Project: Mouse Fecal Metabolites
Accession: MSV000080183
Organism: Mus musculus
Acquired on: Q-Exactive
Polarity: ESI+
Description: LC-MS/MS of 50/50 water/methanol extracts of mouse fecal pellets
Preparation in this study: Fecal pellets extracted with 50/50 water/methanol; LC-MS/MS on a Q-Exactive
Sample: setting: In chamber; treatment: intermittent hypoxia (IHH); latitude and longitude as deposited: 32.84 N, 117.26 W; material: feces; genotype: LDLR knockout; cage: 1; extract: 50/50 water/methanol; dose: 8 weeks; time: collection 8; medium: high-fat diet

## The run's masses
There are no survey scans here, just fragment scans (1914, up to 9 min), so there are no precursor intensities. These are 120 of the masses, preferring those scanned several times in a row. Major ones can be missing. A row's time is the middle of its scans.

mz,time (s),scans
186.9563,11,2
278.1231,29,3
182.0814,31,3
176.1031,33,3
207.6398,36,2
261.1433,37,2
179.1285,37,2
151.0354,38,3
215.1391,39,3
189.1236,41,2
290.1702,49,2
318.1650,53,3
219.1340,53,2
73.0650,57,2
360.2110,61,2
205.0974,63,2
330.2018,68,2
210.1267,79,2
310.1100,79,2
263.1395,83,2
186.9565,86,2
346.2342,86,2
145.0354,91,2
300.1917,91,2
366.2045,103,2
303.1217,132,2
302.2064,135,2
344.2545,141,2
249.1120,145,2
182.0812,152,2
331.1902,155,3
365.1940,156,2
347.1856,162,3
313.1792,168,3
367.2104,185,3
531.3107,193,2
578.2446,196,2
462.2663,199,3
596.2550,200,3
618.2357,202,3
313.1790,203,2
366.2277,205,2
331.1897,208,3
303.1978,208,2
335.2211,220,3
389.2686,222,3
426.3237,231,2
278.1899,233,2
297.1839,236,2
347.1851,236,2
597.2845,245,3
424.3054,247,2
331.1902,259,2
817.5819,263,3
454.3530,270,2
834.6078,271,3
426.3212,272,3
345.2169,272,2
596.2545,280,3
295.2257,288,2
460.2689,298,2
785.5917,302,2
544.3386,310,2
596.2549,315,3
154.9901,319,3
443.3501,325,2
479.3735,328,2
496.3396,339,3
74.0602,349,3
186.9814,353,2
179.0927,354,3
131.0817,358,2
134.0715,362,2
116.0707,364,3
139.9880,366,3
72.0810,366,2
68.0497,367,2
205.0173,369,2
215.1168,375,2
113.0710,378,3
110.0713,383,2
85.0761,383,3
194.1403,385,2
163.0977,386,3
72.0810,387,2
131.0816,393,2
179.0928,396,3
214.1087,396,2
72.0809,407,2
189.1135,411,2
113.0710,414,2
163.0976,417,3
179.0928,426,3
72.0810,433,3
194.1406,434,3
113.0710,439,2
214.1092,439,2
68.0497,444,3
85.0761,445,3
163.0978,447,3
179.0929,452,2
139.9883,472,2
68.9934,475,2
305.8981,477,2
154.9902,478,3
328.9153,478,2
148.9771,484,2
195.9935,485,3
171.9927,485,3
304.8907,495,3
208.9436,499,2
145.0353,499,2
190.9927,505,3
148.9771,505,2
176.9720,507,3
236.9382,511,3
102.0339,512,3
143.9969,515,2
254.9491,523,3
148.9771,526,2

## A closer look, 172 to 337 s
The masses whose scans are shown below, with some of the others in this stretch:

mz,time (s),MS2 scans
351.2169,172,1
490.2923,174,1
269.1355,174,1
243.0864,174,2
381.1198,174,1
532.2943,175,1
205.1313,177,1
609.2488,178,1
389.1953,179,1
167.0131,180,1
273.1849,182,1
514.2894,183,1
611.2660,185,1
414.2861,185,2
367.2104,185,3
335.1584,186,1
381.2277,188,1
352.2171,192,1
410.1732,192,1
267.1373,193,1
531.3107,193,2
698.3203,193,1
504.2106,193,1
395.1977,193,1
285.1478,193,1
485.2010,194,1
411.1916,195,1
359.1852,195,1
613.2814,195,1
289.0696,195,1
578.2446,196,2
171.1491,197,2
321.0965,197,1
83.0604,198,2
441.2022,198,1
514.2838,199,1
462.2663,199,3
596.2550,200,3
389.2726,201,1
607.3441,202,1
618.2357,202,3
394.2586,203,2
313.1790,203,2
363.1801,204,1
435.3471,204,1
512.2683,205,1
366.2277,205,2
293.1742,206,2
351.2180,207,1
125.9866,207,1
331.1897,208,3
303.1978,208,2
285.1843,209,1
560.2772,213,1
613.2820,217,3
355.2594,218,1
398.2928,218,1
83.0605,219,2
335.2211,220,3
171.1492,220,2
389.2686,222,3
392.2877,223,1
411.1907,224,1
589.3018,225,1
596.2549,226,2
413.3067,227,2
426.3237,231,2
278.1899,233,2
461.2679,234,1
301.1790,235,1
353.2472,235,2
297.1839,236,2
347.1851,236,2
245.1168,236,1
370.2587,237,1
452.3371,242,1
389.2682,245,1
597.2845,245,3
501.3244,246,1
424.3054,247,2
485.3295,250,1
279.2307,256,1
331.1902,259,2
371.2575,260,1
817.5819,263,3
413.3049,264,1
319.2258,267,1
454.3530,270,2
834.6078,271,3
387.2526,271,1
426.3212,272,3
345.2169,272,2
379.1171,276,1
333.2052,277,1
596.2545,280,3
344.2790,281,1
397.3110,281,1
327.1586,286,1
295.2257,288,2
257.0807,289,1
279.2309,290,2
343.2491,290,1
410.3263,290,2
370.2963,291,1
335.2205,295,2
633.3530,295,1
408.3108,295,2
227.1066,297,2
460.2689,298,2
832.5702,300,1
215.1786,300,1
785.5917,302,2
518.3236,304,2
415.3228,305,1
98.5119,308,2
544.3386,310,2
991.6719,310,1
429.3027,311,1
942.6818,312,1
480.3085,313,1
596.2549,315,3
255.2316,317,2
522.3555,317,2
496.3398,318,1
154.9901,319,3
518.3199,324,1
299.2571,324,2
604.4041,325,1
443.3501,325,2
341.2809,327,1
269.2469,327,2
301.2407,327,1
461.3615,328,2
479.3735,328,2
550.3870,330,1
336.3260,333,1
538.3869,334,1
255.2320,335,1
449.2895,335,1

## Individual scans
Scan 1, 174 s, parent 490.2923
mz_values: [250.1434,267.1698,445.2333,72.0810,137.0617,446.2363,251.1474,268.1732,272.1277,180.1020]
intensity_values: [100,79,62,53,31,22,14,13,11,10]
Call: Tentative composition C26H40N3O6+.
Fragment ions:
- 72.0810: C4H10N+
- 180.1020: C10H14NO2+
- 250.1434: C14H20NO3+
- 267.1698: C14H23N2O3+
- 272.1277: C16H18NO3+
- 445.2333: C24H33N2O6+

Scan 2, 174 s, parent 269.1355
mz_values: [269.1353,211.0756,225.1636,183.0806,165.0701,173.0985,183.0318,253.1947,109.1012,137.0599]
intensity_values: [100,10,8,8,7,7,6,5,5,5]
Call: Composition C12H22NaO5+; not identified further. A better scan would help confirm this.

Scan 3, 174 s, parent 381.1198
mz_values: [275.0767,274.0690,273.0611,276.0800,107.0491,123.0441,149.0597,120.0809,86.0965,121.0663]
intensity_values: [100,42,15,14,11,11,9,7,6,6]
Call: Tentative composition C19H17N4O5+.
Fragment ions:
- 107.0491: C7H7O+
- 120.0809: C8H10N+
- 123.0441: C7H7O2+
- 149.0597: C9H9O2+
- 273.0611: C12H9N4O4+
- 275.0767: C12H11N4O4+

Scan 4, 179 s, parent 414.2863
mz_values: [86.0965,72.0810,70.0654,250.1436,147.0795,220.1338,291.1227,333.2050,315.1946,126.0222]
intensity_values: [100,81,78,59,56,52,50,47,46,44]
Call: Fragments with one fitting formula: 86.0965 C5H12N+, 72.0810 C4H10N+, 70.0654 C4H8N+. Commonly read as 86.0965 (leucine or isoleucine immonium), 70.0654 (proline immonium), though other structures fit.

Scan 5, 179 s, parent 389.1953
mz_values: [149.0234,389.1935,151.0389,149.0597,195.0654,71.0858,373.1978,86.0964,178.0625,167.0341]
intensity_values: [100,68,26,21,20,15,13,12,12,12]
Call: Fragments with one fitting formula: 86.0964 C5H12N+, 71.0858 C5H11+.

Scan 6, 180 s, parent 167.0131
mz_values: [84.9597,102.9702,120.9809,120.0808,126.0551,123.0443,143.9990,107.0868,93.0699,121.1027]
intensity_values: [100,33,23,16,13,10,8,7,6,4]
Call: Reads as calcium adduct ion (CaC5H7N2O2+). A better scan would help confirm this.

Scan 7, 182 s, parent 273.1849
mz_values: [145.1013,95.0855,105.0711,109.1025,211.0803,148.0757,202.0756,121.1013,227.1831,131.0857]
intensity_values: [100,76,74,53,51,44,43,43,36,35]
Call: Composition C18H25O2+; not identified further.
Fragment ions:
- 95.0855: C7H11+
- 105.0711: C8H9+
- 121.1013: C9H13+
- 131.0857: C10H11+
- 145.1013: C11H13+

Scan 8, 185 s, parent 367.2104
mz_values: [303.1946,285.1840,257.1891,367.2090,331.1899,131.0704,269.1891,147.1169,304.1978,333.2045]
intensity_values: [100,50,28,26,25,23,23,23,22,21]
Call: C20H31O6+; most likely C20H30O6 as [M+H]+. No structure assigned.
Chance of each structure for C20H30O6 [M+H]+:
- CC1(C(=O)O)CCCC2(C)C1CCC13CC(CCC12O)C(O)(CO)C3=O, p=0.09
- CC(C)(OO)C1=CC23CCC4C(C)(C(=O)O)CCCC4(C)C2CC1OO3, p=0.04
- none of these, p=0.87
Fragment ions:
- 131.0704: C6H11O3+
- 147.1169: C11H15+
- 257.1891: C18H25O+
- 269.1891: C19H25O+
- 285.1840: C19H25O2+
- 303.1946: C19H27O3+
- 331.1899: C20H27O4+
- 367.2090: precursor

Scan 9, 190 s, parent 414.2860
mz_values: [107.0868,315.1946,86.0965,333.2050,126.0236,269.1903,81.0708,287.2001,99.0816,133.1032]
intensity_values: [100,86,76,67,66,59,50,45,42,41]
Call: Tentative composition C22H40NO6+. Another ion of the same compound would help confirm this.
Fragment ions:
- 81.0708: C6H9+
- 86.0965: C5H12N+
- 99.0816: C6H11O+
- 107.0868: C8H11+
- 269.1903: C19H25O+
- 287.2001: C19H27O2+
- 315.1946: C20H27O3+
- 333.2050: C20H29O4+

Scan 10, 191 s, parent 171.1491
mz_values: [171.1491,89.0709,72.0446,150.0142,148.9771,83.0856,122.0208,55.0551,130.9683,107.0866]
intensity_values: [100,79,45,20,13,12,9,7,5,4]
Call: Tentatively 3-Cyclohexyl-1,1-dimethylurea, CN(C)C(=O)NC1CCCCC1 (C9H18N2O, [M+H]+). Likely class: Organic carbonic acids and derivatives.
Chance of each structure for C9H18N2O [M+H]+:
- 3-Cyclohexyl-1,1-dimethylurea, CN(C)C(=O)NC1CCCCC1, p=0.63
- none of these, p=0.37
Fragment ions:
- 55.0551: C4H7+
- 72.0446: C3H6NO+
- 83.0856: C6H11+
- 89.0709: C3H9N2O+
- 107.0866: C8H11+
- 171.1491: precursor

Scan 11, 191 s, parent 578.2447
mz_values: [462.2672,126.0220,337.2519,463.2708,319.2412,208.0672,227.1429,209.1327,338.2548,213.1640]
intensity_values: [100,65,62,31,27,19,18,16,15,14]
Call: [M+H-H2O]+ of C26H45NO10S2; a weak lead is 3-Sulfocholyltaurine, CC(CCC(=O)NCCS(=O)(=O)O)C1CCC2C3C(O)CC4CC(OS(=O)(=O)O)CCC4(C)C3CC(O)C12C or something close to it. Likely class: Steroids and steroid derivatives.
Chance of each structure:
- 3-Sulfocholyltaurine, CC(CCC(=O)NCCS(=O)(=O)O)C1CCC2C3C(O)CC4CC(OS(=O)(=O)O)CCC4(C)C3CC(O)C12C as [M+H-H2O]+, p=0.20
- CC(CCC(=O)NCCS(=O)(=O)O)C1CCC2C3C(OS(=O)(=O)O)CC4CC(O)CCC4(C)C3CC(O)C12C as [M+H-H2O]+, p=0.07
- CC(CCC(=O)NCCS(=O)(=O)O)C1CCC2C3C(O)C=C4CC(OS(=O)(=O)O)CCC4(C)C3CCC12C as [M+H]+, p=0.06
- none of these, p=0.67
Fragment ions:
- 126.0220: C2H8NO3S+
- 209.1327: C16H17+
- 213.1640: C16H21+
- 227.1429: C16H19O+
- 319.2412: C24H31+
- 337.2519: C24H33O+

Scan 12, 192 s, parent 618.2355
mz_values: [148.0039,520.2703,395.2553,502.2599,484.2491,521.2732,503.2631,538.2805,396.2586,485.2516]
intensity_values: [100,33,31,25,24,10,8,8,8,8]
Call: [M+Na]+ of C26H45NO10S2; a weak lead is 3-Sulfocholyltaurine, CC(CCC(=O)NCCS(=O)(=O)O)C1CCC2C3C(O)CC4CC(OS(=O)(=O)O)CCC4(C)C3CC(O)C12C or something close to it. Likely class: Steroids and steroid derivatives.
Chance of each structure for C26H45NO10S2 [M+Na]+:
- 3-Sulfocholyltaurine, CC(CCC(=O)NCCS(=O)(=O)O)C1CCC2C3C(O)CC4CC(OS(=O)(=O)O)CCC4(C)C3CC(O)C12C, p=0.14
- CC(CCC(=O)NCCS(=O)(=O)O)C1CCC2C3C(OS(=O)(=O)O)CC4CC(O)CCC4(C)C3CC(O)C12C, p=0.09
- CC(CCC(=O)NCCS(=O)(=O)O)C1CCC2C3C(OS(=O)(=O)O)C(O)C4CC(O)CCC4(C)C3CCC12C, p=0.07
- none of these, p=0.70
Fragment ions:
- 520.2703: C26H43NNaO6S+
- 538.2805: C26H45NNaO7S+

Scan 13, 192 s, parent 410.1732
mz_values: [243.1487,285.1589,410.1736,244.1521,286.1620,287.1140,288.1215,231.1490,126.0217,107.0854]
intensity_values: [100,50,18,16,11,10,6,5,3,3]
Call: Tentative composition C19H28N3O5S+.
Fragment ions:
- 231.1490: C14H19N2O+
- 243.1487: C15H19N2O+
- 285.1589: C17H21N2O2+
- 288.1215: C16H18NO4+
- 410.1736: precursor

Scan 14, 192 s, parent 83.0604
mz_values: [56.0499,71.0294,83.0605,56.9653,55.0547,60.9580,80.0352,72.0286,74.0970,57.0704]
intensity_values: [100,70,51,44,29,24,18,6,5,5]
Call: Composition C4H7N2+; not identified further. A better scan would help confirm this.

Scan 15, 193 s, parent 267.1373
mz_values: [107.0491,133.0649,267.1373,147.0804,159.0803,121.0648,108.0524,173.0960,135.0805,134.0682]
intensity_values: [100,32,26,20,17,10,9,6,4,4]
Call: C18H19O2+; most likely C18H18O2 as [M+H]+. No structure assigned.
Chance of each structure for C18H18O2 [M+H]+:
- 4b,5,6,10b,11,12-hexahydrochrysene-2,8-diol, Oc1ccc2c(c1)CCC1c3ccc(O)cc3CCC21, p=0.08
- Oc1ccc2c(c1)CCC1(C2)Cc2ccc(O)cc2C1, p=0.05
- Oc1ccc2c(c1)CC1(CC2)Cc2ccc(O)cc2C1, p=0.04
- none of these, p=0.83
Fragment ions:
- 107.0491: C7H7O+
- 121.0648: C8H9O+
- 133.0649: C9H9O+
- 135.0805: C9H11O+
- 147.0804: C10H11O+
- 159.0803: C11H11O+
- 173.0960: C12H13O+
- 267.1373: precursor

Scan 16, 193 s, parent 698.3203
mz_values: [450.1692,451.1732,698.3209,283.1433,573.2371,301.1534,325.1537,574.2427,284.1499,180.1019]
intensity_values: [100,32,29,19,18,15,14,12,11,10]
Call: C35H48N5O8S+; most likely C35H47N5O8S as [M+H]+. No structure assigned. Likely class: Tetrapyrroles and derivatives.
Fragment ions:
- 180.1019: C10H14NO2+
- 573.2371: C28H37N4O7S+
- 698.3209: precursor

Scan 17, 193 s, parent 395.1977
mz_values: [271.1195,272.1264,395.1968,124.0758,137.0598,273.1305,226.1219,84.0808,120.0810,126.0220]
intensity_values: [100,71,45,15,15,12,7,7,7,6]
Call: Tentative composition C23H27N2O4+.
Fragment ions:
- 84.0808: C5H10N+
- 120.0810: C8H10N+
- 124.0758: C7H10NO+
- 137.0598: C8H9O2+
- 226.1219: C15H16NO+
- 272.1264: C16H18NO3+
- 395.1968: precursor

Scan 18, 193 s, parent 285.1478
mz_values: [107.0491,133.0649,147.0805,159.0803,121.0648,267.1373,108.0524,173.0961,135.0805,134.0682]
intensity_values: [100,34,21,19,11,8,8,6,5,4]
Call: Level 2: Enterodiol | C18H22O4 | [M+H-H2O]+ | OCC(Cc1cccc(O)c1)C(CO)Cc1cccc(O)c1. Compound class: Lignans, neolignans and related compounds > Dibenzylbutane lignans.
Fragment ions:
- 107.0491: C7H7O+
- 121.0648: C8H9O+
- 133.0649: C9H9O+
- 135.0805: C9H11O+
- 147.0805: C10H11O+
- 159.0803: C11H11O+
- 173.0961: C12H13O+
- 267.1373: C18H19O2+

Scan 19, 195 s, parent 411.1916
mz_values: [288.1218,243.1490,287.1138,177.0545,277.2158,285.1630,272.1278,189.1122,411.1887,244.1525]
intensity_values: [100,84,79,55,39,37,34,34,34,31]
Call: Tentatively COc1cc(C=CC(=O)NCCCCNC(=O)C=Cc2ccc(O)cc2)ccc1O (C23H26N2O5, [M+H]+). Likely class: Cinnamic acids and derivatives. A better scan would help confirm this.
Chance of each structure for C23H26N2O5 [M+H]+:
- COc1cc(C=CC(=O)NCCCCNC(=O)C=Cc2ccc(O)cc2)ccc1O, p=0.64
- Coumaroyl feruloylputrescine, COc1cc(C=CC(=O)N(CCCCN)C(=O)C=Cc2ccc(O)cc2)ccc1O, p=0.03
- none of these, p=0.33
Fragment ions:
- 177.0545: C10H9O3+
- 189.1122: C9H17O4+
- 243.1490: C15H19N2O+
- 272.1278: C16H18NO3+
- 285.1630: C22H21+
- 288.1218: C16H18NO4+
- 411.1887: precursor

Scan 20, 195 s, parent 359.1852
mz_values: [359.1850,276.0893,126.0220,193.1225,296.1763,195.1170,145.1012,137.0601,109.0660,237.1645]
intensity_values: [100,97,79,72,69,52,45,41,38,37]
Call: Fragments with one fitting formula: 145.1012 C11H13+, 109.0660 C7H9O+.

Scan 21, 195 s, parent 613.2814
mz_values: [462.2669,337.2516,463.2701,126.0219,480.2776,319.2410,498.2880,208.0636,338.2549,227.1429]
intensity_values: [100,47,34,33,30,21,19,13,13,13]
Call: [M+NH4]+ of C26H45NO10S2; a weak lead is 3-Sulfocholyltaurine, CC(CCC(=O)NCCS(=O)(=O)O)C1CCC2C3C(O)CC4CC(OS(=O)(=O)O)CCC4(C)C3CC(O)C12C or something close to it. Likely class: Steroids and steroid derivatives.
Chance of each structure for C26H45NO10S2 [M+NH4]+:
- 3-Sulfocholyltaurine, CC(CCC(=O)NCCS(=O)(=O)O)C1CCC2C3C(O)CC4CC(OS(=O)(=O)O)CCC4(C)C3CC(O)C12C, p=0.28
- CC(CCC(=O)NCCS(=O)(=O)O)C1CCC2C3C(OS(=O)(=O)O)CC4CC(O)CCC4(C)C3CC(O)C12C, p=0.14
- CC(CCC(=O)NCCS(=O)(=O)O)C1CCC2C3C(O)CC4CC(O)CCC4(C)C3CC(OS(=O)(=O)O)C12C (in silico), p=0.03
- none of these, p=0.55
Fragment ions:
- 126.0219: C2H8NO3S+
- 208.0636: C7H14NO4S+
- 227.1429: C16H19O+
- 462.2669: C22H40NO9+
- 498.2880: C23H48NO6S2+

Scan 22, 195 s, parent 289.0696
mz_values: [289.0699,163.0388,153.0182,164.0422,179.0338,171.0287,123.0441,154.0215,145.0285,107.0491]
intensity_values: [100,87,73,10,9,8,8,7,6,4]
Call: [M+H]+ of Eriodictyol (C15H12O6); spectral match. O=C1CC(c2ccc(O)c(O)c2)Oc2cc(O)cc(O)c21 Alternative with the same formula: 3-(3,4-Dihydroxyphenyl)-1-(2,4,6-trihydroxyphenyl)prop-2-en-1-one (O=C(C=Cc1ccc(O)c(O)c1)c1c(O)cc(O)cc1O). Class: Flavonoids.
Fragment ions:
- 107.0491: C7H7O+
- 123.0441: C7H7O2+
- 145.0285: C9H5O2+
- 153.0182: C7H5O4+
- 163.0388: C9H7O3+
- 171.0287: C7H7O5+
- 179.0338: C9H7O4+
- 289.0699: precursor

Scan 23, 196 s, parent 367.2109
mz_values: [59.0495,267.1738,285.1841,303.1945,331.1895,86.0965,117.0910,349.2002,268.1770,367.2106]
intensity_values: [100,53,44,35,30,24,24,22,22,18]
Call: Precursor loses H2O to 349.2002, 2 H2O to 331.1895, CH2O2 + H2O to 303.1945. Fragments with one fitting formula: 86.0965 C5H12N+, 59.0495 C3H7O+. Commonly read as 86.0965 (leucine or isoleucine immonium), though other structures fit.

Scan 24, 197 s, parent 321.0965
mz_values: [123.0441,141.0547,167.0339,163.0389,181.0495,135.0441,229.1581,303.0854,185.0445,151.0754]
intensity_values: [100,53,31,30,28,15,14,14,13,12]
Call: C16H17O7+; most likely C16H16O7 as [M+H]+. No structure assigned.
Chance of each structure for C16H16O7 [M+H]+:
- COc1cc(O)c(C(=O)C(O)Cc2ccc(O)c(O)c2)c(O)c1 (in silico), p=0.12
- none of these, p=0.88
Fragment ions:
- 123.0441: C7H7O2+
- 135.0441: C8H7O2+
- 141.0547: C7H9O3+
- 151.0754: C9H11O2+
- 163.0389: C9H7O3+
- 167.0339: C8H7O4+
- 181.0495: C9H9O4+
- 185.0445: C8H9O5+
- 303.0854: C16H15O6+

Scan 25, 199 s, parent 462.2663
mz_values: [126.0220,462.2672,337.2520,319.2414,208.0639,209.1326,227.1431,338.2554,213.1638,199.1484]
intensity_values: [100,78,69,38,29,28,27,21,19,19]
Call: Tentative composition C26H40NO4S+.
Fragment ions:
- 126.0220: C2H8NO3S+
- 199.1484: C15H19+
- 208.0639: C7H14NO4S+
- 209.1326: C16H17+
- 213.1638: C16H21+
- 227.1431: C16H19O+
- 319.2414: C24H31+
- 337.2520: C24H33O+
- 462.2672: precursor

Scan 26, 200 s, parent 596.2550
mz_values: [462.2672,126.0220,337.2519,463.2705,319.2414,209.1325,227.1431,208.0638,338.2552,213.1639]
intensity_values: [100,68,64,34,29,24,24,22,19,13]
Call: Appears at about the same time as scan 11, and the two masses fit one molecule, C26H45NO10S2, as [M+H-H2O]+ there and [M+H]+ here. [M+H]+ of C26H45NO10S2; a weak lead is 3-Sulfocholyltaurine, CC(CCC(=O)NCCS(=O)(=O)O)C1CCC2C3C(O)CC4CC(OS(=O)(=O)O)CCC4(C)C3CC(O)C12C or something close to it. Likely class: Steroids and steroid derivatives.
Chance of each structure for C26H45NO10S2 [M+H]+:
- 3-Sulfocholyltaurine, CC(CCC(=O)NCCS(=O)(=O)O)C1CCC2C3C(O)CC4CC(OS(=O)(=O)O)CCC4(C)C3CC(O)C12C, p=0.40
- CC(CCC(=O)NCCS(=O)(=O)O)C1CCC2C3C(OS(=O)(=O)O)CC4CC(O)CCC4(C)C3CC(O)C12C, p=0.13
- CC(CCC(=O)NCCS(=O)(=O)O)C1CCC2C3C(OS(=O)(=O)O)C(O)C4CC(O)CCC4(C)C3CCC12C, p=0.06
- none of these, p=0.41
Fragment ions:
- 126.0220: C2H8NO3S+
- 208.0638: C7H14NO4S+
- 209.1325: C16H17+
- 213.1639: C16H21+
- 227.1431: C16H19O+
- 319.2414: C24H31+
- 337.2519: C24H33O+

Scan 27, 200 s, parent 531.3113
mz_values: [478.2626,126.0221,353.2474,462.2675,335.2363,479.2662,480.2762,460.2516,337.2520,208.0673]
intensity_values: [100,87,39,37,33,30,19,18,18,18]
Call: Tentative composition C26H47N2O7S+. Likely class: Steroids and steroid derivatives.
Chance of each structure for C26H43NO7S [M+NH4]+:
- CC(CCC(=O)NCCS(=O)(=O)O)C1CCC2C3C(=O)C(O)C4CC(O)CCC4(C)C3CCC12C (in silico), p=0.14
- none of these, p=0.86
Fragment ions:
- 126.0221: C2H8NO3S+
- 460.2516: C26H38NO4S+
- 478.2626: C26H40NO5S+

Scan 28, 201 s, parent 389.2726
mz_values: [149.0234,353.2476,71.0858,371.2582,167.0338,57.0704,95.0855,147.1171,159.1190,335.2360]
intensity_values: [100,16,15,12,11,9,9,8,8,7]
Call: Fragments with one fitting formula: 147.1171 C11H15+, 95.0855 C7H11+, 71.0858 C5H11+, 57.0704 C4H9+.

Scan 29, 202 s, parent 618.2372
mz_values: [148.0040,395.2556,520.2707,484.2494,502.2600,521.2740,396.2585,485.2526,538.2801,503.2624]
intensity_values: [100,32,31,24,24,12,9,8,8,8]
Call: [M+Na]+ of C26H45NO10S2; a weak lead is 3-Sulfocholyltaurine, CC(CCC(=O)NCCS(=O)(=O)O)C1CCC2C3C(O)CC4CC(OS(=O)(=O)O)CCC4(C)C3CC(O)C12C or something close to it. Likely class: Steroids and steroid derivatives.
Chance of each structure for C26H45NO10S2 [M+Na]+:
- 3-Sulfocholyltaurine, CC(CCC(=O)NCCS(=O)(=O)O)C1CCC2C3C(O)CC4CC(OS(=O)(=O)O)CCC4(C)C3CC(O)C12C, p=0.14
- CC(CCC(=O)NCCS(=O)(=O)O)C1CCC2C3C(OS(=O)(=O)O)CC4CC(O)CCC4(C)C3CC(O)C12C, p=0.09
- CC(CCC(=O)NCCS(=O)(=O)O)C1CCC2C3C(OS(=O)(=O)O)C(O)C4CC(O)CCC4(C)C3CCC12C, p=0.07
- none of these, p=0.70
Fragment ions:
- 520.2707: C26H43NNaO6S+
- 538.2801: C26H45NNaO7S+

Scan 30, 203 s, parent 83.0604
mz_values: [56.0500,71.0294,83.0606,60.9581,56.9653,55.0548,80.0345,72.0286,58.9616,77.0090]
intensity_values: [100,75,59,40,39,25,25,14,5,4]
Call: Composition C4H7N2+; not identified further. A better scan would help confirm this. Some main peaks are unassigned, so the spectrum may be mixed.

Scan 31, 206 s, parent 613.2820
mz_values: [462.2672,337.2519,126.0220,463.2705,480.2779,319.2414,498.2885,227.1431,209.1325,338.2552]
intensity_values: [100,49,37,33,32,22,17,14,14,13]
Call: [M+NH4]+ of C26H45NO10S2; a weak lead is 3-Sulfocholyltaurine, CC(CCC(=O)NCCS(=O)(=O)O)C1CCC2C3C(O)CC4CC(OS(=O)(=O)O)CCC4(C)C3CC(O)C12C or something close to it. Likely class: Steroids and steroid derivatives.
Chance of each structure for C26H45NO10S2 [M+NH4]+:
- 3-Sulfocholyltaurine, CC(CCC(=O)NCCS(=O)(=O)O)C1CCC2C3C(O)CC4CC(OS(=O)(=O)O)CCC4(C)C3CC(O)C12C, p=0.28
- CC(CCC(=O)NCCS(=O)(=O)O)C1CCC2C3C(OS(=O)(=O)O)CC4CC(O)CCC4(C)C3CC(O)C12C, p=0.14
- CC(CCC(=O)NCCS(=O)(=O)O)C1CCC2C3C(O)CC4CC(O)CCC4(C)C3CC(OS(=O)(=O)O)C12C (in silico), p=0.03
- none of these, p=0.55
Fragment ions:
- 126.0220: C2H8NO3S+
- 227.1431: C16H19O+
- 498.2885: C23H48NO6S2+

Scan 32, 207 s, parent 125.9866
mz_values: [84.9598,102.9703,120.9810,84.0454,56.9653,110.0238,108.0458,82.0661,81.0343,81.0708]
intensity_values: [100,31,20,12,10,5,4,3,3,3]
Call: Reads as calcium adduct ion (CaC3H4NO2+).

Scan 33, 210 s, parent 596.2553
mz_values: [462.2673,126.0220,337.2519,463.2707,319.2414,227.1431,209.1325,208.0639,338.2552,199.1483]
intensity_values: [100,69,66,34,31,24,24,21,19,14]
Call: This mass peaks at the same time as that of scan 11, and together they fit one molecule, C26H45NO10S2, as [M+H-H2O]+ there and [M+H]+ here. [M+H]+ of C26H45NO10S2; a weak lead is 3-Sulfocholyltaurine, CC(CCC(=O)NCCS(=O)(=O)O)C1CCC2C3C(O)CC4CC(OS(=O)(=O)O)CCC4(C)C3CC(O)C12C or something close to it. Likely class: Steroids and steroid derivatives.
Chance of each structure for C26H45NO10S2 [M+H]+:
- 3-Sulfocholyltaurine, CC(CCC(=O)NCCS(=O)(=O)O)C1CCC2C3C(O)CC4CC(OS(=O)(=O)O)CCC4(C)C3CC(O)C12C, p=0.40
- CC(CCC(=O)NCCS(=O)(=O)O)C1CCC2C3C(OS(=O)(=O)O)CC4CC(O)CCC4(C)C3CC(O)C12C, p=0.13
- CC(CCC(=O)NCCS(=O)(=O)O)C1CCC2C3C(OS(=O)(=O)O)C(O)C4CC(O)CCC4(C)C3CCC12C, p=0.06
- none of these, p=0.41
Fragment ions:
- 126.0220: C2H8NO3S+
- 199.1483: C15H19+
- 208.0639: C7H14NO4S+
- 209.1325: C16H17+
- 227.1431: C16H19O+
- 319.2414: C24H31+
- 337.2519: C24H33O+

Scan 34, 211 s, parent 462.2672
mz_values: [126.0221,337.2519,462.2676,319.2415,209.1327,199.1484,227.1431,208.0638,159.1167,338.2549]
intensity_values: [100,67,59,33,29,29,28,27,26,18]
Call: Tentative composition C26H40NO4S+.
Fragment ions:
- 126.0221: C2H8NO3S+
- 159.1167: C12H15+
- 199.1484: C15H19+
- 208.0638: C7H14NO4S+
- 209.1327: C16H17+
- 227.1431: C16H19O+
- 319.2415: C24H31+
- 337.2519: C24H33O+
- 462.2676: precursor

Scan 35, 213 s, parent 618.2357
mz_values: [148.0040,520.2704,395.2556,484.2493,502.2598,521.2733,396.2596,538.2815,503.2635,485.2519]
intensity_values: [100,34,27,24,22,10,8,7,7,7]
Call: [M+Na]+ of C26H45NO10S2; a weak lead is 3-Sulfocholyltaurine, CC(CCC(=O)NCCS(=O)(=O)O)C1CCC2C3C(O)CC4CC(OS(=O)(=O)O)CCC4(C)C3CC(O)C12C or something close to it. Likely class: Steroids and steroid derivatives.
Chance of each structure for C26H45NO10S2 [M+Na]+:
- 3-Sulfocholyltaurine, CC(CCC(=O)NCCS(=O)(=O)O)C1CCC2C3C(O)CC4CC(OS(=O)(=O)O)CCC4(C)C3CC(O)C12C, p=0.14
- CC(CCC(=O)NCCS(=O)(=O)O)C1CCC2C3C(OS(=O)(=O)O)CC4CC(O)CCC4(C)C3CC(O)C12C, p=0.09
- CC(CCC(=O)NCCS(=O)(=O)O)C1CCC2C3C(OS(=O)(=O)O)C(O)C4CC(O)CCC4(C)C3CCC12C, p=0.07
- none of these, p=0.70
Fragment ions:
- 520.2704: C26H43NNaO6S+
- 538.2815: C26H45NNaO7S+

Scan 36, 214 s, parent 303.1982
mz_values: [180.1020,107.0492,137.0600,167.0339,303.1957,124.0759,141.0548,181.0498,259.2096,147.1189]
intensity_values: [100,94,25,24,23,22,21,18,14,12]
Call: Tentative composition C19H27O3+.

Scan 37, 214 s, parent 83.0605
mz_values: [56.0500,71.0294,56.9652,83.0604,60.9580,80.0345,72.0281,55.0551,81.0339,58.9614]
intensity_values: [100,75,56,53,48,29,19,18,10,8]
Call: Composition C4H7N2+; not identified further. A better scan would help confirm this. Some main peaks are unassigned, so the spectrum may be mixed.

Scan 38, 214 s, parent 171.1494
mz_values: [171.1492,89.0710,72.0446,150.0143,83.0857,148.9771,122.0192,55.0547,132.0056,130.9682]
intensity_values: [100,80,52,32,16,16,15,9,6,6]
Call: Tentatively 3-Cyclohexyl-1,1-dimethylurea, CN(C)C(=O)NC1CCCCC1 (C9H18N2O, [M+H]+). Likely class: Organic carbonic acids and derivatives.
Chance of each structure for C9H18N2O [M+H]+:
- 3-Cyclohexyl-1,1-dimethylurea, CN(C)C(=O)NC1CCCCC1, p=0.63
- none of these, p=0.37
Fragment ions:
- 55.0547: C4H7+
- 72.0446: C3H6NO+
- 83.0857: C6H11+
- 89.0710: C3H9N2O+
- 171.1492: precursor

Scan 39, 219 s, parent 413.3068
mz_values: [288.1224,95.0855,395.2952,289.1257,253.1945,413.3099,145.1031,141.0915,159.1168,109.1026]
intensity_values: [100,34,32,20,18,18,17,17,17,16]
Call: Composition C27H41O3+; not identified further. Likely class: Steroids and steroid derivatives.
Fragment ions:
- 95.0855: C7H11+
- 141.0915: C8H13O2+
- 159.1168: C12H15+
- 253.1945: C19H25+
- 395.2952: C27H39O2+
- 413.3099: precursor

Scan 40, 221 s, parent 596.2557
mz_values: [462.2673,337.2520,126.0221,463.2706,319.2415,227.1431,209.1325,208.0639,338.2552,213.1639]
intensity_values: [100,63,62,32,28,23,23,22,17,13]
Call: [M+H]+ of C26H45NO10S2; a weak lead is 3-Sulfocholyltaurine, CC(CCC(=O)NCCS(=O)(=O)O)C1CCC2C3C(O)CC4CC(OS(=O)(=O)O)CCC4(C)C3CC(O)C12C or something close to it. Likely class: Steroids and steroid derivatives.
Chance of each structure for C26H45NO10S2 [M+H]+:
- 3-Sulfocholyltaurine, CC(CCC(=O)NCCS(=O)(=O)O)C1CCC2C3C(O)CC4CC(OS(=O)(=O)O)CCC4(C)C3CC(O)C12C, p=0.40
- CC(CCC(=O)NCCS(=O)(=O)O)C1CCC2C3C(OS(=O)(=O)O)CC4CC(O)CCC4(C)C3CC(O)C12C, p=0.13
- CC(CCC(=O)NCCS(=O)(=O)O)C1CCC2C3C(OS(=O)(=O)O)C(O)C4CC(O)CCC4(C)C3CCC12C, p=0.06
- none of these, p=0.41
Fragment ions:
- 126.0221: C2H8NO3S+
- 208.0639: C7H14NO4S+
- 209.1325: C16H17+
- 213.1639: C16H21+
- 227.1431: C16H19O+
- 319.2415: C24H31+
- 337.2520: C24H33O+

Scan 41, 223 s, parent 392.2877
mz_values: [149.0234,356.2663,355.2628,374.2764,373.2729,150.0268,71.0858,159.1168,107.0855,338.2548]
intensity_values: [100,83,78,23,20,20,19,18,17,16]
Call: Composition C24H39O4+; not identified further. Likely class: Steroids and steroid derivatives. What was isolated is the M+1 isotope of that ion.

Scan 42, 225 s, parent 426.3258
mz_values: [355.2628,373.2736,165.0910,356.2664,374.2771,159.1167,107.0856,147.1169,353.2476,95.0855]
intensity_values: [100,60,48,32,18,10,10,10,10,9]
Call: Fragments with one fitting formula: 159.1167 C12H15+, 147.1169 C11H15+, 107.0856 C8H11+, 95.0855 C7H11+.

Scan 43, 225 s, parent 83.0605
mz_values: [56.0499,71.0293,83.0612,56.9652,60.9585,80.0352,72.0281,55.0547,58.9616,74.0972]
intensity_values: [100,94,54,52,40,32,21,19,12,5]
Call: Composition C4H7N2+; not identified further. A better scan would help confirm this. Some main peaks are unassigned, so the spectrum may be mixed.

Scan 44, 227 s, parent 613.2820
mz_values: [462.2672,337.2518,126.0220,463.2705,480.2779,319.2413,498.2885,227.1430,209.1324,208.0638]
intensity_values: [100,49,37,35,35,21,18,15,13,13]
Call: [M+NH4]+ of C26H45NO10S2; a weak lead is 3-Sulfocholyltaurine, CC(CCC(=O)NCCS(=O)(=O)O)C1CCC2C3C(O)CC4CC(OS(=O)(=O)O)CCC4(C)C3CC(O)C12C or something close to it. Likely class: Steroids and steroid derivatives.
Chance of each structure for C26H45NO10S2 [M+NH4]+:
- 3-Sulfocholyltaurine, CC(CCC(=O)NCCS(=O)(=O)O)C1CCC2C3C(O)CC4CC(OS(=O)(=O)O)CCC4(C)C3CC(O)C12C, p=0.28
- CC(CCC(=O)NCCS(=O)(=O)O)C1CCC2C3C(OS(=O)(=O)O)CC4CC(O)CCC4(C)C3CC(O)C12C, p=0.14
- CC(CCC(=O)NCCS(=O)(=O)O)C1CCC2C3C(O)CC4CC(O)CCC4(C)C3CC(OS(=O)(=O)O)C12C (in silico), p=0.03
- none of these, p=0.55
Fragment ions:
- 126.0220: C2H8NO3S+
- 208.0638: C7H14NO4S+
- 227.1430: C16H19O+
- 498.2885: C23H48NO6S2+

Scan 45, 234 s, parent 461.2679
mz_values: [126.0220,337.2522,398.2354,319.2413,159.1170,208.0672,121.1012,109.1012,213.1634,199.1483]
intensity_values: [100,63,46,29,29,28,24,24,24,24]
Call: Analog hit: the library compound | CC(CCC(=O)NCCS(=O)(=O)O)C1CCC2C3CCC4CC(=O)CCC4(C)C3CC(O)C12C | [M+NH4]+ | delta -54.0470 | -C4H6. So [M+NH4]+ of C22H37NO6S. Treat the relationship as a lead only.
Fragment ions:
- 109.1012: C8H13+
- 121.1012: C9H13+
- 126.0220: C2H8NO3S+
- 159.1170: C12H15+
- 199.1483: C15H19+
- 213.1634: C16H21+
- 319.2413: C16H35N2O2S+
- 337.2522: C16H37N2O3S+

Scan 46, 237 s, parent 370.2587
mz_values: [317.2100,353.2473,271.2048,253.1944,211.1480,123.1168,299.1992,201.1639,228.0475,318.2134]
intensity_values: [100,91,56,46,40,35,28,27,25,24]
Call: C20H36NO5+; most likely C20H32O5 as [M+NH4]+. No structure assigned.
Fragment ions:
- 123.1168: C9H15+
- 201.1639: C15H21+
- 253.1944: C19H25+
- 271.2048: C19H27O+
- 299.1992: C20H27O2+
- 317.2100: C20H29O3+

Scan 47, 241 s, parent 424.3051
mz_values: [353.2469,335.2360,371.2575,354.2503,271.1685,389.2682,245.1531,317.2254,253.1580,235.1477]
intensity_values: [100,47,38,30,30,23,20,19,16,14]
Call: Tentatively 7-Ketodeoxycholic acid, CC(CCC(=O)O)C1CCC2C3C(=O)CC4CC(O)CCC4(C)C3CC(O)C12C (C24H38O5, [M+NH4]+). Likely class: Steroids and steroid derivatives.
Chance of each structure for C24H38O5 [M+NH4]+:
- 7-Ketodeoxycholic acid, CC(CCC(=O)O)C1CCC2C3C(=O)CC4CC(O)CCC4(C)C3CC(O)C12C, p=0.67
- none of these, p=0.33
Fragment ions:
- 335.2360: C24H31O+
- 353.2469: C24H33O2+
- 371.2575: C24H35O3+
- 389.2682: C24H37O4+

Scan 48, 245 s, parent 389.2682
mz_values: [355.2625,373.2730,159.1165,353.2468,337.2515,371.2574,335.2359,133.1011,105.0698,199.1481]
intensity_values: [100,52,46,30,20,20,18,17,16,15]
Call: Elutes with scan 47, and the two masses fit one molecule, C24H38O5, as [M+NH4]+ there and [M+H-H2O]+ here. The ion is then C24H37O4+.
Fragment ions:
- 105.0698: C8H9+
- 133.1011: C10H13+
- 159.1165: C12H15+
- 199.1481: C15H19+
- 335.2359: C24H31O+
- 353.2468: C24H33O2+
- 371.2574: C24H35O3+

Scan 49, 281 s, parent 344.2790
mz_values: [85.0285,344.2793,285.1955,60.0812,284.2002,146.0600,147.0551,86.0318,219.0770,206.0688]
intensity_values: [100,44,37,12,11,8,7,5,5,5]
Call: C19H37NO4, [M+H]+: CAR 12:0 or an isomer (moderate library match). Class: acylcarnitine.
Fragment ions:
- 60.0812: C3H10N+
- 85.0285: C4H5O2+
- 344.2793: precursor

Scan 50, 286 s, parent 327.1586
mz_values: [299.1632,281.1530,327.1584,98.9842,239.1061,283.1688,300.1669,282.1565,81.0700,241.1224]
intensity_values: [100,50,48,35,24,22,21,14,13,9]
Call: Composition C20H23O4+; not identified further.
Fragment ions:
- 81.0700: C6H9+
- 239.1061: C16H15O2+
- 241.1224: C16H17O2+
- 281.1530: C19H21O2+
- 283.1688: C19H23O2+
- 299.1632: C19H23O3+
- 327.1584: precursor

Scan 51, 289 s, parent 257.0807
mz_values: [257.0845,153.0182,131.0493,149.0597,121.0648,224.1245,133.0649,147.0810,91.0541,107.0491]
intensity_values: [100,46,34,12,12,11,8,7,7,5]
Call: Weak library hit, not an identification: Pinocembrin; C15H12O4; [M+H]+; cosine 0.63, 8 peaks. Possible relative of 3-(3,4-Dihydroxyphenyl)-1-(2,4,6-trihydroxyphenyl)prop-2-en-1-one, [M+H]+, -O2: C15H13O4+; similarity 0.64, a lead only. Formula candidates: C15H13O4+ 0.70. Top candidate: [M+H]+ of C15H12O4. Under C15H13O4+: assigned ions: 153.0182 C7H5O4+, 149.0597 C9H9O2+, 133.0649 C9H9O+, 131.0493 C9H7O+, 121.0648 C8H9O+, 107.0491 C7H7O+, 91.0541 C7H7+.

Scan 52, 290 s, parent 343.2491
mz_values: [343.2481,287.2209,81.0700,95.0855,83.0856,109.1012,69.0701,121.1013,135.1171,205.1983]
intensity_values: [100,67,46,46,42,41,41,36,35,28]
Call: Composition C19H35O5+; not identified further.
Fragment ions:
- 69.0701: C5H9+
- 81.0700: C6H9+
- 83.0856: C6H11+
- 95.0855: C7H11+
- 109.1012: C8H13+
- 121.1013: C9H13+
- 135.1171: C10H15+
- 287.2209: C16H31O4+
- 343.2481: precursor

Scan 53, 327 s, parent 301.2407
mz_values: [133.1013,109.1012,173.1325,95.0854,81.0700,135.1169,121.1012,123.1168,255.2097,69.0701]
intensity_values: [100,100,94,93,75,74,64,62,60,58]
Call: Fragments with one fitting formula: 123.1168 C9H15+, 109.1012 C8H13+, 95.0854 C7H11+, 81.0700 C6H9+, 69.0701 C5H9+.

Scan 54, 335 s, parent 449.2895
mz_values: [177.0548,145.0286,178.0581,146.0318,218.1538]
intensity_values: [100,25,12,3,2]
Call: C26H41O6+; most likely C26H40O6 as [M+H]+. No structure assigned. Likely class: Cinnamic acids and derivatives.
Chance of each structure for C26H40O6 [M+H]+:
- 16-feruloyloxypalmitic acid, COc1cc(C=CC(=O)OCCCCCCCCCCCCCCCC(=O)O)ccc1O, p=0.48
- COC(=O)CCCCCCCCCCCCCCOC(=O)C=Cc1ccc(O)c(OC)c1 (in silico), p=0.03
- none of these, p=0.49
Fragment ions:
- 145.0286: C9H5O2+
- 177.0548: C10H9O3+

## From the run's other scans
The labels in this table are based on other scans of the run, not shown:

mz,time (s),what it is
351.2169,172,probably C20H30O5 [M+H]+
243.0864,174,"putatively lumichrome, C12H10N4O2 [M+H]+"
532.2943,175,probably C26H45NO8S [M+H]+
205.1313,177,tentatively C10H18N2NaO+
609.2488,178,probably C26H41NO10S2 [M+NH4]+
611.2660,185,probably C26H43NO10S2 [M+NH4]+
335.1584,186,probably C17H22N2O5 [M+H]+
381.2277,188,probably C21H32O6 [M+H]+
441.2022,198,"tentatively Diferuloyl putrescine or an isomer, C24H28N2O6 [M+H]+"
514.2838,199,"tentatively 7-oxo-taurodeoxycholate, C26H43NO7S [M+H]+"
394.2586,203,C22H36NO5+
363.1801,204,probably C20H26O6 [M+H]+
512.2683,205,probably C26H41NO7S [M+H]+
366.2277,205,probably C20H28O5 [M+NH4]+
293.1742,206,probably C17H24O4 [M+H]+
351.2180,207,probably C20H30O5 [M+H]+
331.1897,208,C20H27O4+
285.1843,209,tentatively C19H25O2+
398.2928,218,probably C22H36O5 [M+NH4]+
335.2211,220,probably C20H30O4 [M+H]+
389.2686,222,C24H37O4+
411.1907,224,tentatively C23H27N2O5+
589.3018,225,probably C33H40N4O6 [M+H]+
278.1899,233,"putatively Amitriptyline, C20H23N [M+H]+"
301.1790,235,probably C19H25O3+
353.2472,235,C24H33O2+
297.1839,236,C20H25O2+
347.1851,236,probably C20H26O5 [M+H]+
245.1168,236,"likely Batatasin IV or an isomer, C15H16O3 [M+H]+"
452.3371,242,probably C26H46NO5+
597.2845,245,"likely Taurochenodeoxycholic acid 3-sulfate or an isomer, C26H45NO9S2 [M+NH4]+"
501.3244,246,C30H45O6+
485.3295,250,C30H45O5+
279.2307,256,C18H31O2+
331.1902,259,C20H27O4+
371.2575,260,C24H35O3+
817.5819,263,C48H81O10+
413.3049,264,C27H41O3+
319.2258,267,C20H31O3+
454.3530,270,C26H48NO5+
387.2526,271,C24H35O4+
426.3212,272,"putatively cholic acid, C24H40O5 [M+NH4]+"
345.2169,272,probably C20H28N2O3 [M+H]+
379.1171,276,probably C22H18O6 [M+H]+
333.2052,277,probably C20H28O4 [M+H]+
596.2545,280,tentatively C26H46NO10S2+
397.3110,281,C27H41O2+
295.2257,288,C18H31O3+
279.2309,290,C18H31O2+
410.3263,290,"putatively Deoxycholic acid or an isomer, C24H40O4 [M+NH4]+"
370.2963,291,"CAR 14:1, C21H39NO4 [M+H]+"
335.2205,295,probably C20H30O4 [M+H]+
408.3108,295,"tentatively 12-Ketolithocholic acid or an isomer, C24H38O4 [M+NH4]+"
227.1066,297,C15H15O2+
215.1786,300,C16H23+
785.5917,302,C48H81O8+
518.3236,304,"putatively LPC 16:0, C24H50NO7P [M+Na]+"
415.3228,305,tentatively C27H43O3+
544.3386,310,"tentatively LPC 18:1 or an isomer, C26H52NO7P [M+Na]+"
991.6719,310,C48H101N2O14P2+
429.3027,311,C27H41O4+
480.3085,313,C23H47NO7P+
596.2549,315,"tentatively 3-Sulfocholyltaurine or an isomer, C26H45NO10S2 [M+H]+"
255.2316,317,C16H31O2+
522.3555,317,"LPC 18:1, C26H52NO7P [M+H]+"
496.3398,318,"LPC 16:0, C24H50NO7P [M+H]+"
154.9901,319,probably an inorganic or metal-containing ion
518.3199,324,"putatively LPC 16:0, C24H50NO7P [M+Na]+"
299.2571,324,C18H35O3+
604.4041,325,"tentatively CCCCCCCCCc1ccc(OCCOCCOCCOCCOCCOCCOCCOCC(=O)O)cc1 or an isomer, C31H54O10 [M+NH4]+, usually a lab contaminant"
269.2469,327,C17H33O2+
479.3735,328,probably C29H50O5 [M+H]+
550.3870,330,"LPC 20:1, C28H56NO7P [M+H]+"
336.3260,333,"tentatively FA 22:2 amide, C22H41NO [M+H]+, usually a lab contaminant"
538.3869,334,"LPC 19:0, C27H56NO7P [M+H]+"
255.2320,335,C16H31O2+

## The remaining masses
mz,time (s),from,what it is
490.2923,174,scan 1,tentatively C26H40N3O6+
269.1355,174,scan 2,probably C12H22NaO5+
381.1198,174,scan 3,tentatively C19H17N4O5+
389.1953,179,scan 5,unknown
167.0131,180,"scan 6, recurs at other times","probably a calcium adduct ion (perhaps background, or a peak's tail)"
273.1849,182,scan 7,C18H25O2+
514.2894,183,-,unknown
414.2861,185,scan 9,tentatively C22H40NO6+
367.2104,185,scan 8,probably C20H30O6 [M+H]+
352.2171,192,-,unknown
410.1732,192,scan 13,tentatively C19H28N3O5S+
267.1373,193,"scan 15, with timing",probably [M+H-2H2O]+ of the molecule that gives 285.1478 (putatively Enterodiol)
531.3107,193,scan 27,tentatively C26H47N2O7S+
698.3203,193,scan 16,probably C35H47N5O8S [M+H]+
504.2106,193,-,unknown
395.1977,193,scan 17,tentatively C23H27N2O4+
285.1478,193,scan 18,"putatively Enterodiol, C18H22O4 [M+H-H2O]+"
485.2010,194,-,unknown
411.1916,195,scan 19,"tentatively COc1cc(C=CC(=O)NCCCCNC(=O)C=Cc2ccc(O)cc2)ccc1O, C23H26N2O5 [M+H]+"
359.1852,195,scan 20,unknown
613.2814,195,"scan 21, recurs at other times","tentatively 3-Sulfocholyltaurine or an isomer, C26H45NO10S2 [M+NH4]+ (perhaps background, or a peak's tail)"
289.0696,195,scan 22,"putatively Eriodictyol or an isomer, C15H12O6 [M+H]+"
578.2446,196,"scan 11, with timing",probably [M+H-H2O]+ of the molecule that gives 596.2550 (tentatively 3-Sulfocholyltaurine or an isomer)
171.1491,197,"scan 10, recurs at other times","tentatively 3-Cyclohexyl-1,1-dimethylurea, C9H18N2O [M+H]+ (perhaps background, or a peak's tail)"
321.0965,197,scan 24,probably C16H16O7 [M+H]+
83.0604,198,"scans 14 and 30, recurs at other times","probably C4H7N2+ (perhaps background, or a peak's tail)"
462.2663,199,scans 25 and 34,tentatively C26H40NO4S+
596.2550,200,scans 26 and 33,"tentatively 3-Sulfocholyltaurine or an isomer, C26H45NO10S2 [M+H]+"
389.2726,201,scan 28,unknown
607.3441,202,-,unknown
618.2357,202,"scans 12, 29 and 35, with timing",probably [M+Na]+ of the molecule that gives 596.2550 (tentatively 3-Sulfocholyltaurine or an isomer)
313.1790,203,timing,probably [M+H-2H2O]+ of the molecule that gives 366.2277 (C20H28O5)
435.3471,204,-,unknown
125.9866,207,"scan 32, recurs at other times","probably a calcium adduct ion (perhaps background, or a peak's tail)"
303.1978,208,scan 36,tentatively C19H27O3+
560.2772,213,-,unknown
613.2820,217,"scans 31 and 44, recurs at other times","tentatively 3-Sulfocholyltaurine or an isomer, C26H45NO10S2 [M+NH4]+ (perhaps background, or a peak's tail)"
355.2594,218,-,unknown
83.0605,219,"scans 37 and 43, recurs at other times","probably C4H7N2+ (the spectrum may be mixed) (perhaps background, or a peak's tail)"
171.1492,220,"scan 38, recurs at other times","tentatively 3-Cyclohexyl-1,1-dimethylurea, C9H18N2O [M+H]+ (perhaps background, or a peak's tail)"
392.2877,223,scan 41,perhaps an isotope peak of C24H39O4+
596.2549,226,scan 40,"tentatively 3-Sulfocholyltaurine or an isomer, C26H45NO10S2 [M+H]+"
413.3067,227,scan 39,C27H41O3+
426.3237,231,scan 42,unknown
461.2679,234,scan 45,probably C22H37NO6S [M+NH4]+
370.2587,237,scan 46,probably C20H32O5 [M+NH4]+
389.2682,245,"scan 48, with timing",probably [M+H-H2O]+ of the molecule that gives 424.3054 (tentatively 7-Ketodeoxycholic acid)
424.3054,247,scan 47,"tentatively 7-Ketodeoxycholic acid, C24H38O5 [M+NH4]+"
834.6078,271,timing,probably [2M+NH4]+ of the molecule that gives 426.3212 (putatively cholic acid)
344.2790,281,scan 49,"tentatively CAR 12:0 or an isomer, C19H37NO4 [M+H]+"
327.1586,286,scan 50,C20H23O4+
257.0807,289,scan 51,unknown
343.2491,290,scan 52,C19H35O5+
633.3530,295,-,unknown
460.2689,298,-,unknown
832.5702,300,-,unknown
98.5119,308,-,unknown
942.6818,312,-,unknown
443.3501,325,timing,probably [M+H-2H2O]+ of the molecule that gives 479.3735 (C29H50O5)
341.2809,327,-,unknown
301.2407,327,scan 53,unknown
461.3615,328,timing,probably [M+H-H2O]+ of the molecule that gives 479.3735 (C29H50O5)
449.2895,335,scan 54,probably C26H40O6 [M+H]+

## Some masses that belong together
- At 193 s, 2 masses probably come from one molecule, putatively Enterodiol (C18H22O4): 285.1478 [M+H-H2O]+ and 267.1373 [M+H-2H2O]+.
- At 200 s, 3 masses probably come from one molecule, tentatively 3-Sulfocholyltaurine or an isomer (C26H45NO10S2): 596.2550 [M+H]+, 618.2357 [M+Na]+ and 578.2446 [M+H-H2O]+.
- At 205 s, 2 masses probably come from one molecule, C20H28O5: 366.2277 [M+NH4]+ and 313.1790 [M+H-2H2O]+.
- At 247 s, 2 masses probably come from one molecule, tentatively 7-Ketodeoxycholic acid (C24H38O5): 424.3054 [M+NH4]+ and 389.2682 [M+H-H2O]+.
- At 272 s, 2 masses probably come from one molecule, putatively cholic acid (C24H40O5): 426.3212 [M+NH4]+ and 834.6078 [2M+NH4]+.
- At 328 s, 3 masses probably come from one molecule, C29H50O5: 479.3735 [M+H]+, 461.3615 [M+H-H2O]+ and 443.3501 [M+H-2H2O]+.